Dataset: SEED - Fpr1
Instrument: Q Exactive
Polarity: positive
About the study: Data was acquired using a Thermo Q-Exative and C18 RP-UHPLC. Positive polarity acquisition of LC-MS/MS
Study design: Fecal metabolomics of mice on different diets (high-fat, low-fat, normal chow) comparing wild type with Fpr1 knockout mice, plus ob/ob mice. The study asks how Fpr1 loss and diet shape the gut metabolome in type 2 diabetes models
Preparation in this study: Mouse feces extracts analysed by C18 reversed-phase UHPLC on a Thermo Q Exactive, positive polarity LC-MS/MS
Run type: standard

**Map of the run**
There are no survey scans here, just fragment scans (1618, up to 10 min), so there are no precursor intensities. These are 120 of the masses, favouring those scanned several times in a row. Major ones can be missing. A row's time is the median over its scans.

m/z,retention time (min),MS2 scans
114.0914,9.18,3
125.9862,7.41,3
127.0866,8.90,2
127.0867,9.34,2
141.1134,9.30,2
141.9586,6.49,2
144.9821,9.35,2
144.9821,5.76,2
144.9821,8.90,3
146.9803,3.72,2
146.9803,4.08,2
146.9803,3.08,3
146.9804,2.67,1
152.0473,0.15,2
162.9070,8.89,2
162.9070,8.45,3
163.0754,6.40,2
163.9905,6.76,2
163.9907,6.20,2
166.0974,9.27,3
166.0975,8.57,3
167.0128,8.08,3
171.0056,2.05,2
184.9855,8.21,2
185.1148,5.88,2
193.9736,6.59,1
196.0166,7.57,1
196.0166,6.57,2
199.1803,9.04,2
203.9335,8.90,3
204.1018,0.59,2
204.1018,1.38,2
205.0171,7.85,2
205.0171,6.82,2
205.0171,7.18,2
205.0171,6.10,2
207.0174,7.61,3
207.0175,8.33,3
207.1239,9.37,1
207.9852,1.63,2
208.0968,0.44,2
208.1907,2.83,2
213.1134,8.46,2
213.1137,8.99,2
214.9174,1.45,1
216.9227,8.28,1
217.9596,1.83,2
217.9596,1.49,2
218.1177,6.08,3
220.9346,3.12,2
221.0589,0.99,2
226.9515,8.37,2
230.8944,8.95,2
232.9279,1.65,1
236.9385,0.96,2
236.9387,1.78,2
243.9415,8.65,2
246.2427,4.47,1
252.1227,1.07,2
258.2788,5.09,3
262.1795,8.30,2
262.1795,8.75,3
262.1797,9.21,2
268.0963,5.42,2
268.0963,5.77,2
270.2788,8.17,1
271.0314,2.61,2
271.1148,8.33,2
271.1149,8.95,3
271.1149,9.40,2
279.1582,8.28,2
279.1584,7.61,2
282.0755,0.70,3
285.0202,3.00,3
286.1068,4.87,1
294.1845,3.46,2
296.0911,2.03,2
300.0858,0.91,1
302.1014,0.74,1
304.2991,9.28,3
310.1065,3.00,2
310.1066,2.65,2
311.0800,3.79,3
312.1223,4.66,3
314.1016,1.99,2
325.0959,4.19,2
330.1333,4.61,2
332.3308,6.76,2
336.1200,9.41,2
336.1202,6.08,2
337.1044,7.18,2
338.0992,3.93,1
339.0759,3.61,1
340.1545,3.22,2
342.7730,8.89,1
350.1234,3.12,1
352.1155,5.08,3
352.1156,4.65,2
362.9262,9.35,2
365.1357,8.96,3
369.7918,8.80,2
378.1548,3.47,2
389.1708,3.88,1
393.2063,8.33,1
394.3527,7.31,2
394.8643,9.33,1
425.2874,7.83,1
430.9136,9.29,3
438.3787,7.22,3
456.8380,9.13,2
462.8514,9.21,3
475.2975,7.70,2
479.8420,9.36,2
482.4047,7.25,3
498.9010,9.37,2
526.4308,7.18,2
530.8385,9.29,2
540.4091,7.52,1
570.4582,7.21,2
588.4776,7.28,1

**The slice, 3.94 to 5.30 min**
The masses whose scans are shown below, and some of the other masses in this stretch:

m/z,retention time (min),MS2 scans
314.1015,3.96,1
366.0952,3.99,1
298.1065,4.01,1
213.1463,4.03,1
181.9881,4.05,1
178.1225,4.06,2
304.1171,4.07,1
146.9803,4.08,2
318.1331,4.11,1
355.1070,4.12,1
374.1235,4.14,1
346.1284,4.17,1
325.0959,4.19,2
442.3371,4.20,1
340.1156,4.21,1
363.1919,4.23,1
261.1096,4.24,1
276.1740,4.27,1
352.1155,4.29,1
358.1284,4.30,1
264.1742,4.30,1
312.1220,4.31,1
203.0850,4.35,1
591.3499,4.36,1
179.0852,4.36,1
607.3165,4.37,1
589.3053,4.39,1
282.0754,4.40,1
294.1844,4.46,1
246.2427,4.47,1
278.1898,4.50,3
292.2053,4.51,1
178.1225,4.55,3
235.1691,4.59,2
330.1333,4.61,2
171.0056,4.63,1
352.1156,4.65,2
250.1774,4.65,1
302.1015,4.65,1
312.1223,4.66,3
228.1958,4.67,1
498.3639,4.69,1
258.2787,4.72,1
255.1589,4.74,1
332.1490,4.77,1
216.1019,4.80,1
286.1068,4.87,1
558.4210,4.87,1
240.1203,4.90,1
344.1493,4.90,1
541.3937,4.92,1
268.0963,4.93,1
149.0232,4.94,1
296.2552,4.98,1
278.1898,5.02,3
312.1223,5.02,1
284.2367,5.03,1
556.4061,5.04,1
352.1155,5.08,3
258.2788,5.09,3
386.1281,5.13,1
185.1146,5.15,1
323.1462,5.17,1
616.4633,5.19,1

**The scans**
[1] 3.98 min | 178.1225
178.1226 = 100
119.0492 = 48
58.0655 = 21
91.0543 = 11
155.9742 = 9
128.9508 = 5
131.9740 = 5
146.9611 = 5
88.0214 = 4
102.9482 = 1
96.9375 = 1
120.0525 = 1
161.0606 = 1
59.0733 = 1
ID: Composition C11H16NO+; not identified further. (p = 1.00).
Structure candidates for C11H16NO [M]+, most likely first:
0.28 (2-formylphenyl)methyl-trimethylazanium, C[N+](C)(C)Cc1ccccc1C=O
0.17 trimethyl(phenacyl)azanium, C[N+](C)(C)CC(=O)c1ccccc1
0.11 (3-formylphenyl)methyl-trimethylazanium, C[N+](C)(C)Cc1cccc(C=O)c1
0.07 (4-formylphenyl)methyl-trimethylazanium, C[N+](C)(C)Cc1ccc(C=O)cc1
0.37 something else
Peaks:
m/z 58.0655 C3H8N+
m/z 91.0543 C7H7+ (loss of C4H9NO)
m/z 119.0492 C8H7O+ (loss of C3H9N)
m/z 178.1226 C11H16NO+ (precursor)

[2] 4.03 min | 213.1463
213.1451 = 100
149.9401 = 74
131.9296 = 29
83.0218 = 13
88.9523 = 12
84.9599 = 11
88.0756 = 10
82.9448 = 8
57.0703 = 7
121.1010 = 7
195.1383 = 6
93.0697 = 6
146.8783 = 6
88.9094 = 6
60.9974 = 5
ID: No annotation.

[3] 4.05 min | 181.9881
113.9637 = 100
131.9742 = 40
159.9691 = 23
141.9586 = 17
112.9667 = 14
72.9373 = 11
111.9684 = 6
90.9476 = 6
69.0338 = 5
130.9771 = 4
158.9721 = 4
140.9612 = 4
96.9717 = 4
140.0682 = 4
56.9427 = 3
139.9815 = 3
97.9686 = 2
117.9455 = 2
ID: Likely inorganic or metal-containing ion. (p = 0.80)

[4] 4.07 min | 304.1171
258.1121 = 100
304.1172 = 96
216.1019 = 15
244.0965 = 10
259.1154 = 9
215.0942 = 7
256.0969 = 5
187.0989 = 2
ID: Likely formula C16H17NO5 ([M+H]+, ion C16H18NO5+). (p = 0.91).
Peaks:
m/z 216.1019 C13H14NO2+ (loss of C3H4O3)
m/z 244.0965 C14H14NO3+ (loss of C2H4O2)
m/z 256.0969 C15H14NO3+ (loss of CH4O2)
m/z 258.1121 C15H16NO3+ (loss of CH2O2)
m/z 304.1172 C16H18NO5+ (precursor)

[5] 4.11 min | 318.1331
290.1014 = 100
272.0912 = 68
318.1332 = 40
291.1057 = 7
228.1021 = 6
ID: Ion formula probably C17H20NO5+. (p = 0.58).
Peaks:
m/z 228.1021 C14H14NO2+ (loss of C3H6O3)
m/z 272.0912 C15H14NO4+ (loss of C2H6O)
m/z 290.1014 C15H16NO5+ (loss of C2H4)
m/z 318.1332 C17H20NO5+ (precursor)

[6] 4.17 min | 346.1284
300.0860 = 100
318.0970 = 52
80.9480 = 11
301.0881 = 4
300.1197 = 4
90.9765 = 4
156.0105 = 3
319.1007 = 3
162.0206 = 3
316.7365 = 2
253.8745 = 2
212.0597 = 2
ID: Likely formula C18H19NO6 ([M+H]+, ion C18H20NO6+). (p = 0.94).
Peaks:
m/z 300.0860 C16H14NO5+ (loss of C2H6O)
m/z 318.0970 C16H16NO6+ (loss of C2H4)

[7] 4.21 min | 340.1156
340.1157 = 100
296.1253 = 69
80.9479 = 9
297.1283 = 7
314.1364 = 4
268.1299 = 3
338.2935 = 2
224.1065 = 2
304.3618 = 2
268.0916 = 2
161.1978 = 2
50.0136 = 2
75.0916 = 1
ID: Likely formula C17H19NO5 ([M+Na]+, ion C17H19NNaO5+). This ion alone may not settle the call. (p = 0.72).
Peaks:
m/z 296.1253 C16H19NNaO3+ (loss of CO2)
m/z 340.1157 C17H19NNaO5+ (precursor)

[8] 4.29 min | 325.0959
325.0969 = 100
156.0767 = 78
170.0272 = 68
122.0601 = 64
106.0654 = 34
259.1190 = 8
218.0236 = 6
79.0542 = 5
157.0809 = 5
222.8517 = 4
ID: Likely formula C13H16N4O4S ([M+H]+, ion C13H17N4O4S+). (p = 1.00).
Structure candidates for C13H16N4O4S [M+H]+, most likely first:
0.15 CNc1ccc(S(=O)(=O)Nc2cc(OC)nc(OC)n2)cc1 (in silico)
0.85 something else
Peaks:
m/z 79.0542 C6H7+
m/z 106.0654 C7H8N+
m/z 122.0601 C7H8NO+
m/z 156.0767 C6H10N3O2+
m/z 170.0272 C7H8NO2S+
m/z 218.0236 C6H8N3O4S+
m/z 259.1190 C13H15N4O2+ (loss of H2O2S)
m/z 325.0969 C13H17N4O4S+ (precursor)

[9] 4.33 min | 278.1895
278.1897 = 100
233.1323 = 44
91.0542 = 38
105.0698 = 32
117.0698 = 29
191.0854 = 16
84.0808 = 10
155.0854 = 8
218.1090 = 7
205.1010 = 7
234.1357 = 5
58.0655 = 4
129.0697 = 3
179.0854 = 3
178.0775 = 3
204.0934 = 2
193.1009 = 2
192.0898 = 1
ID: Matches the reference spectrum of Amitriptyline. Formula C20H23N, ion [M+H]+, structure c1cccc2c1CCc1ccccc1C2=CCCN(C)C.
Peaks:
m/z 58.0655 C3H8N+ dimethyliminium
m/z 84.0808 C5H10N+
m/z 91.0542 C7H7+ benzyl/tropylium
m/z 105.0698 C8H9+
m/z 117.0698 C9H9+
m/z 129.0697 C10H9+
m/z 155.0854 C12H11+
m/z 179.0854 C14H11+ (loss of C6H13N)
m/z 191.0854 C15H11+ (loss of C5H13N)
m/z 193.1009 C15H13+ (loss of C5H11N)
m/z 205.1010 C16H13+ (loss of C4H11N)
m/z 218.1090 C17H14+•
m/z 233.1323 C18H17+ (loss of C2H7N)
m/z 278.1897 C20H24N+ (precursor)

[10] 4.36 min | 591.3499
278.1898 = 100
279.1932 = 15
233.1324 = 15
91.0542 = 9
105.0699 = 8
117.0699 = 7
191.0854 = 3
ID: Unassigned.

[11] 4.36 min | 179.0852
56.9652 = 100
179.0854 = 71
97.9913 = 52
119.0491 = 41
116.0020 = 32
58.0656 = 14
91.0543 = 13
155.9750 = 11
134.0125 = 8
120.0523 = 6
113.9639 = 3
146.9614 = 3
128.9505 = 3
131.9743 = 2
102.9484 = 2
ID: Not annotated.

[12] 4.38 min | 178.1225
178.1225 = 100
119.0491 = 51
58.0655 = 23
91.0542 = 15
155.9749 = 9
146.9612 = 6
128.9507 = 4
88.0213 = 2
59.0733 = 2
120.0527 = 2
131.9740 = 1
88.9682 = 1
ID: Composition C11H16NO+; not identified further. (p = 1.00).
Structure candidates for C11H16NO [M]+, most likely first:
0.34 (3-formylphenyl)methyl-trimethylazanium, C[N+](C)(C)Cc1cccc(C=O)c1
0.27 (2-formylphenyl)methyl-trimethylazanium, C[N+](C)(C)Cc1ccccc1C=O
0.16 trimethyl(phenacyl)azanium, C[N+](C)(C)CC(=O)c1ccccc1
0.04 (4-formylphenyl)methyl-trimethylazanium, C[N+](C)(C)Cc1ccc(C=O)cc1
0.19 something else
Peaks:
m/z 58.0655 C3H8N+
m/z 91.0542 C7H7+ (loss of C4H9NO)
m/z 119.0491 C8H7O+ (loss of C3H9N)
m/z 178.1225 C11H16NO+ (precursor)

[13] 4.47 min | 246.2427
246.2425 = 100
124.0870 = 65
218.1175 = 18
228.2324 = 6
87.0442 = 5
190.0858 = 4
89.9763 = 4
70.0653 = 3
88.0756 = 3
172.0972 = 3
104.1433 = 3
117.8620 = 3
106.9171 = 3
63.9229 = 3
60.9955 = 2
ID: Not annotated.

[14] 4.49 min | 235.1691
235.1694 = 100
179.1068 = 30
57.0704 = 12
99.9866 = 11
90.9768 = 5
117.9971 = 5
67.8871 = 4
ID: Likely formula C15H22O2 ([M+H]+, ion C15H23O2+). (p = 0.95).
Structure candidates for C15H22O2 [M+H]+, most likely first:
0.34 3,5-Ditert-butyl-4-hydroxybenzaldehyde, CC(C)(C)c1cc(C=O)cc(C(C)(C)C)c1O
0.05 3,5-Di-tert-butylsalicylaldehyde, CC(C)(C)c1cc(C=O)c(O)c(C(C)(C)C)c1
0.61 something else
Peaks:
m/z 57.0704 C4H9+
m/z 179.1068 C11H15O2+ (loss of C4H8)
m/z 235.1694 C15H23O2+ (precursor)

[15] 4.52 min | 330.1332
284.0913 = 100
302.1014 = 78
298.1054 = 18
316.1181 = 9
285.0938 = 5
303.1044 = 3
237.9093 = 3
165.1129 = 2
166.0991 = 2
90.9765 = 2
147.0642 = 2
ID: Likely formula C18H19NO5 ([M+H]+, ion C18H20NO5+). (p = 0.96).
Peaks:
m/z 284.0913 C16H14NO4+ (loss of C2H6O)
m/z 298.1054 C17H16NO4+ (loss of CH4O)
m/z 302.1014 C16H16NO5+ (loss of C2H4)
m/z 316.1181 C17H18NO5+ (loss of CH2)

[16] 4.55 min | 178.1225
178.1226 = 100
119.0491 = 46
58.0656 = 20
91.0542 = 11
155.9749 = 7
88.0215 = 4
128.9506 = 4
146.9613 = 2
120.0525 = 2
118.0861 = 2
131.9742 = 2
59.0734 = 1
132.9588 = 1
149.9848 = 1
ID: Composition C11H16NO+; not identified further. (p = 1.00).
Structure candidates for C11H16NO [M]+, most likely first:
0.34 (3-formylphenyl)methyl-trimethylazanium, C[N+](C)(C)Cc1cccc(C=O)c1
0.27 (2-formylphenyl)methyl-trimethylazanium, C[N+](C)(C)Cc1ccccc1C=O
0.16 trimethyl(phenacyl)azanium, C[N+](C)(C)CC(=O)c1ccccc1
0.04 (4-formylphenyl)methyl-trimethylazanium, C[N+](C)(C)Cc1ccc(C=O)cc1
0.19 something else
Peaks:
m/z 58.0656 C3H8N+
m/z 91.0542 C7H7+ (loss of C4H9NO)
m/z 119.0491 C8H7O+ (loss of C3H9N)
m/z 178.1226 C11H16NO+ (precursor)

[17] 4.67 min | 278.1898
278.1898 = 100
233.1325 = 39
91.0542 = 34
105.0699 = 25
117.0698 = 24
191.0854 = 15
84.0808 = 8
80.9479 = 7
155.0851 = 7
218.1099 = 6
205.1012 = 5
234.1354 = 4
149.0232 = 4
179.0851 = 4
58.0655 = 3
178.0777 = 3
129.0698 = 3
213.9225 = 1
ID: Amitriptyline, C20H23N, [M+H]+, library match (level 2). SMILES c1ccc2c(c1)CCc1ccccc1C2=CCCN(C)C Stereochemistry is not determined.
Peaks:
m/z 58.0655 C3H8N+ dimethyliminium
m/z 84.0808 C5H10N+
m/z 91.0542 C7H7+ benzyl/tropylium
m/z 105.0699 C8H9+
m/z 117.0698 C9H9+
m/z 129.0698 C10H9+
m/z 155.0851 C12H11+
m/z 179.0851 C14H11+ (loss of C6H13N)
m/z 191.0854 C15H11+ (loss of C5H13N)
m/z 205.1012 C16H13+ (loss of C4H11N)
m/z 218.1099 C17H14+•
m/z 233.1325 C18H17+ (loss of C2H7N)
m/z 278.1898 C20H24N+ (precursor)

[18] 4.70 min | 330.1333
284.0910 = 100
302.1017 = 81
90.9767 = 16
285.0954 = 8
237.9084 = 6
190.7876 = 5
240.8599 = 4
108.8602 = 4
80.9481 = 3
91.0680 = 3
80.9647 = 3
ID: Likely formula C18H19NO5 ([M+H]+, ion C18H20NO5+). (p = 0.96).
Peaks:
m/z 284.0910 C16H14NO4+ (loss of C2H6O)
m/z 302.1017 C16H16NO5+ (loss of C2H4)

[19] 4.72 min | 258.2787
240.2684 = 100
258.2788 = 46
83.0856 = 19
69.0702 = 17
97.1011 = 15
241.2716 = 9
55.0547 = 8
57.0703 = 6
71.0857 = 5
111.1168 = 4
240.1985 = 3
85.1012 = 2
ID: Likely formula C16H35NO ([M+H]+, ion C16H36NO+). (p = 0.99).
Structure candidates for C16H35NO [M+H]+, most likely first:
0.22 1-aminohexadecan-2-ol, CCCCCCCCCCCCCCC(O)CN
0.03 CCCCCCCCCCCCC(O)CCCN (in silico)
0.75 something else
Peaks:
m/z 55.0547 C4H7+
m/z 57.0703 C4H9+
m/z 69.0702 C5H9+
m/z 71.0857 C5H11+
m/z 83.0856 C6H11+
m/z 97.1011 C7H13+
m/z 111.1168 C8H15+
m/z 240.2684 C16H34N+ (loss of H2O)
m/z 258.2788 C16H36NO+ (precursor)

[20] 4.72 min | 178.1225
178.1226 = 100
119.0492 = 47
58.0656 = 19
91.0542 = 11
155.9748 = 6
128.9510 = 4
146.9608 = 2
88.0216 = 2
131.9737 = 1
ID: Composition C11H16NO+; not identified further. (p = 1.00).
Structure candidates for C11H16NO [M]+, most likely first:
0.34 (3-formylphenyl)methyl-trimethylazanium, C[N+](C)(C)Cc1cccc(C=O)c1
0.27 (2-formylphenyl)methyl-trimethylazanium, C[N+](C)(C)Cc1ccccc1C=O
0.16 trimethyl(phenacyl)azanium, C[N+](C)(C)CC(=O)c1ccccc1
0.04 (4-formylphenyl)methyl-trimethylazanium, C[N+](C)(C)Cc1ccc(C=O)cc1
0.19 something else
Peaks:
m/z 58.0656 C3H8N+
m/z 91.0542 C7H7+ (loss of C4H9NO)
m/z 119.0492 C8H7O+ (loss of C3H9N)
m/z 178.1226 C11H16NO+ (precursor)

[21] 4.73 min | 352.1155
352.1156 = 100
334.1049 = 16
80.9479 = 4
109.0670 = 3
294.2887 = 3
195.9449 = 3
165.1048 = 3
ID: This mass peaks at the same time as that of scan 15, and together they fit one molecule, C18H19NO5, as [M+H]+ there and [M+Na]+ here. The ion is then C18H19NNaO5+.
Peaks:
m/z 334.1049 C18H17NNaO4+ (loss of H2O)
m/z 352.1156 C18H19NNaO5+ (precursor)

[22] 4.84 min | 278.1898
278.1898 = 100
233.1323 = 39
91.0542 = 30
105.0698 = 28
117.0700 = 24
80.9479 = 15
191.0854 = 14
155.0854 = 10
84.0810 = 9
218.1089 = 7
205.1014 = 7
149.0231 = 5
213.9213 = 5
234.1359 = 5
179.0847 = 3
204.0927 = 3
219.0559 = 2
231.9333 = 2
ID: Composition C20H24N+; not identified further. (p = 1.00).
Peaks:
m/z 84.0810 C5H10N+
m/z 91.0542 C7H7+
m/z 105.0698 C8H9+
m/z 117.0700 C9H9+
m/z 155.0854 C12H11+
m/z 179.0847 C14H11+ (loss of C6H13N)
m/z 191.0854 C15H11+ (loss of C5H13N)
m/z 205.1014 C16H13+ (loss of C4H11N)
m/z 218.1089 C17H14+•
m/z 233.1323 C18H17+ (loss of C2H7N)
m/z 278.1898 C20H24N+ (precursor)

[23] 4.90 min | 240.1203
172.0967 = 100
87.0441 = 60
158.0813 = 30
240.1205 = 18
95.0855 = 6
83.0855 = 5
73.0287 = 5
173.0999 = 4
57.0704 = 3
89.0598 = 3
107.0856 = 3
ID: Formula candidates: C10H19NNaO4+, score 0.10.

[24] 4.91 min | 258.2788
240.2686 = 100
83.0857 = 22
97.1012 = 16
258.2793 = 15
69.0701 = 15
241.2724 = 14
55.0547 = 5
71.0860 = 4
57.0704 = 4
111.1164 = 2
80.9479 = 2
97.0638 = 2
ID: Likely formula C16H35NO ([M+H]+, ion C16H36NO+). (p = 0.99).
Structure candidates for C16H35NO [M+H]+, most likely first:
0.22 1-aminohexadecan-2-ol, CCCCCCCCCCCCCCC(O)CN
0.03 CCCCCCCCCCCCC(O)CCCN (in silico)
0.75 something else
Peaks:
m/z 55.0547 C4H7+
m/z 69.0701 C5H9+
m/z 83.0857 C6H11+
m/z 97.1012 C7H13+
m/z 240.2686 C16H34N+ (loss of H2O)
m/z 258.2793 C16H36NO+ (precursor)

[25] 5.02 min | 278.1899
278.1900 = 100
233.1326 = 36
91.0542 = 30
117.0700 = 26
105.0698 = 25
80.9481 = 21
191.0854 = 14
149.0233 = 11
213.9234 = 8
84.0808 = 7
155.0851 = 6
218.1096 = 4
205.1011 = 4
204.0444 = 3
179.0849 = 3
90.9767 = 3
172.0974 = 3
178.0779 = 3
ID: Composition C20H24N+; not identified further. (p = 1.00). Likely class: Dibenzocycloheptenes.
Peaks:
m/z 84.0808 C5H10N+
m/z 91.0542 C7H7+
m/z 105.0698 C8H9+
m/z 117.0700 C9H9+
m/z 155.0851 C12H11+
m/z 179.0849 C14H11+ (loss of C6H13N)
m/z 191.0854 C15H11+ (loss of C5H13N)
m/z 205.1011 C16H13+ (loss of C4H11N)
m/z 218.1096 C17H14+•
m/z 233.1326 C18H17+ (loss of C2H7N)
m/z 278.1900 C20H24N+ (precursor)

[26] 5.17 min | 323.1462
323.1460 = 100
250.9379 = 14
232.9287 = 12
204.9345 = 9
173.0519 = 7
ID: Ion formula probably C15H24NaO6+. This ion alone may not settle the call.

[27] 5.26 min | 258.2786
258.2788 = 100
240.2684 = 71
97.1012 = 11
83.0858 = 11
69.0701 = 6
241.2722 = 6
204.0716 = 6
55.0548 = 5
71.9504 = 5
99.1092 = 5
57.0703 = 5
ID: Likely formula C16H35NO ([M+H]+, ion C16H36NO+). (p = 0.98).
Structure candidates for C16H35NO [M+H]+, most likely first:
0.22 1-aminohexadecan-2-ol, CCCCCCCCCCCCCCC(O)CN
0.03 CCCCCCCCCCCCC(O)CCCN (in silico)
0.75 something else
Peaks:
m/z 55.0548 C4H7+
m/z 57.0703 C4H9+
m/z 69.0701 C5H9+
m/z 83.0858 C6H11+
m/z 97.1012 C7H13+
m/z 240.2684 C16H34N+ (loss of H2O)
m/z 258.2788 C16H36NO+ (precursor)

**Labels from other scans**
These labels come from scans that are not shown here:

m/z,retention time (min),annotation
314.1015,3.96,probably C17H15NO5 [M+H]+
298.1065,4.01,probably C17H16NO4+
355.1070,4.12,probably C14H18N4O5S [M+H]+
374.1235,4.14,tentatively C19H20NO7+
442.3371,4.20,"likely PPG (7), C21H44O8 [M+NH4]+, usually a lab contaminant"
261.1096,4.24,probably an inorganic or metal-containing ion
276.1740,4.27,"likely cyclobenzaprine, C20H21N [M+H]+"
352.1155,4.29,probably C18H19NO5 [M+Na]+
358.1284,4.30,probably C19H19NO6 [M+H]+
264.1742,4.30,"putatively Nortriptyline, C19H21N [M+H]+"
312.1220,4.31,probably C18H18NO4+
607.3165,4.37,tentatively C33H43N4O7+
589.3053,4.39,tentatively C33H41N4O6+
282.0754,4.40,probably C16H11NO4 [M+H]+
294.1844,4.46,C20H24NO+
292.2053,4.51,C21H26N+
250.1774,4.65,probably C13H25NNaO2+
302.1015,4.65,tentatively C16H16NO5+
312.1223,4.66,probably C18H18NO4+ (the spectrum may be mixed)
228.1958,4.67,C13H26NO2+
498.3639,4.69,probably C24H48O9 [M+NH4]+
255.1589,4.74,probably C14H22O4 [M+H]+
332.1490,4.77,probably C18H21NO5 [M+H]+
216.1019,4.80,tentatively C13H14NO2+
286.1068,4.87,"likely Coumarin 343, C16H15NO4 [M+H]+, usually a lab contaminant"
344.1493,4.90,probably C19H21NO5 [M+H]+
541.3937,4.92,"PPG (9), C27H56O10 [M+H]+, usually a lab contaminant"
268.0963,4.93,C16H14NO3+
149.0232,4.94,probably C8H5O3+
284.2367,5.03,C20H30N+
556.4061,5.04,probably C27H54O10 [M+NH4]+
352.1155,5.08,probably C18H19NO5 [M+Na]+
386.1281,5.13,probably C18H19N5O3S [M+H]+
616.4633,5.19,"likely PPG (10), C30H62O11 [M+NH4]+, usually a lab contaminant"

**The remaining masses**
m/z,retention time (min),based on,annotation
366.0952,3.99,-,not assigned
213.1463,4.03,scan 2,not assigned
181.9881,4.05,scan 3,probably an inorganic or metal-containing ion
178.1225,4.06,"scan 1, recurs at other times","C11H16NO+ (perhaps background, or a peak's tail)"
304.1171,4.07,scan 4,probably C16H17NO5 [M+H]+
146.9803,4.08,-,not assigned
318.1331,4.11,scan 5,tentatively C17H20NO5+
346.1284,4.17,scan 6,probably C18H19NO6 [M+H]+
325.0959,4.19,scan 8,probably C13H16N4O4S [M+H]+
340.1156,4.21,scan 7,probably C17H19NO5 [M+Na]+
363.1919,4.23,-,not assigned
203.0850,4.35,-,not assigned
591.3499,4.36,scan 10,not assigned
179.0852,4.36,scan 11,not assigned
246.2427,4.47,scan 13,not assigned
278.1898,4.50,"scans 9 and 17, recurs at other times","putatively Amitriptyline, C20H23N [M+H]+ (perhaps background, or a peak's tail)"
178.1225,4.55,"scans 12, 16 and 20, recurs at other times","C11H16NO+ (perhaps background, or a peak's tail)"
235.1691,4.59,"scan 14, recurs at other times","probably C15H22O2 [M+H]+ (perhaps background, or a peak's tail)"
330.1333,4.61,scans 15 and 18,probably C18H19NO5 [M+H]+
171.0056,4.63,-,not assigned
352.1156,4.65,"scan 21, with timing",probably [M+Na]+ of the molecule that gives 330.1333 (C18H19NO5)
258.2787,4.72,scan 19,probably C16H35NO [M+H]+
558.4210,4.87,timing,"probably [M+NH4]+ of the molecule that gives 541.3937 (PPG (9)), usually a lab contaminant"
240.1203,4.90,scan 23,not assigned
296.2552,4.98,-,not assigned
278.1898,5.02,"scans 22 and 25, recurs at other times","C20H24N+ (perhaps background, or a peak's tail)"
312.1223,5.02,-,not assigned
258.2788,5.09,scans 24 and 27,probably C16H35NO [M+H]+
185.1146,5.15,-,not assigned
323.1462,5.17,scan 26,tentatively C15H24NaO6+

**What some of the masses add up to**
- At 4.61 min, 2 masses probably come from one molecule, C18H19NO5: 330.1333 [M+H]+ and 352.1156 [M+Na]+.
- At 4.92 min, 2 masses probably come from one molecule, PPG (9) (C27H56O10), usually a lab contaminant: 541.3937 [M+H]+ and 558.4210 [M+NH4]+.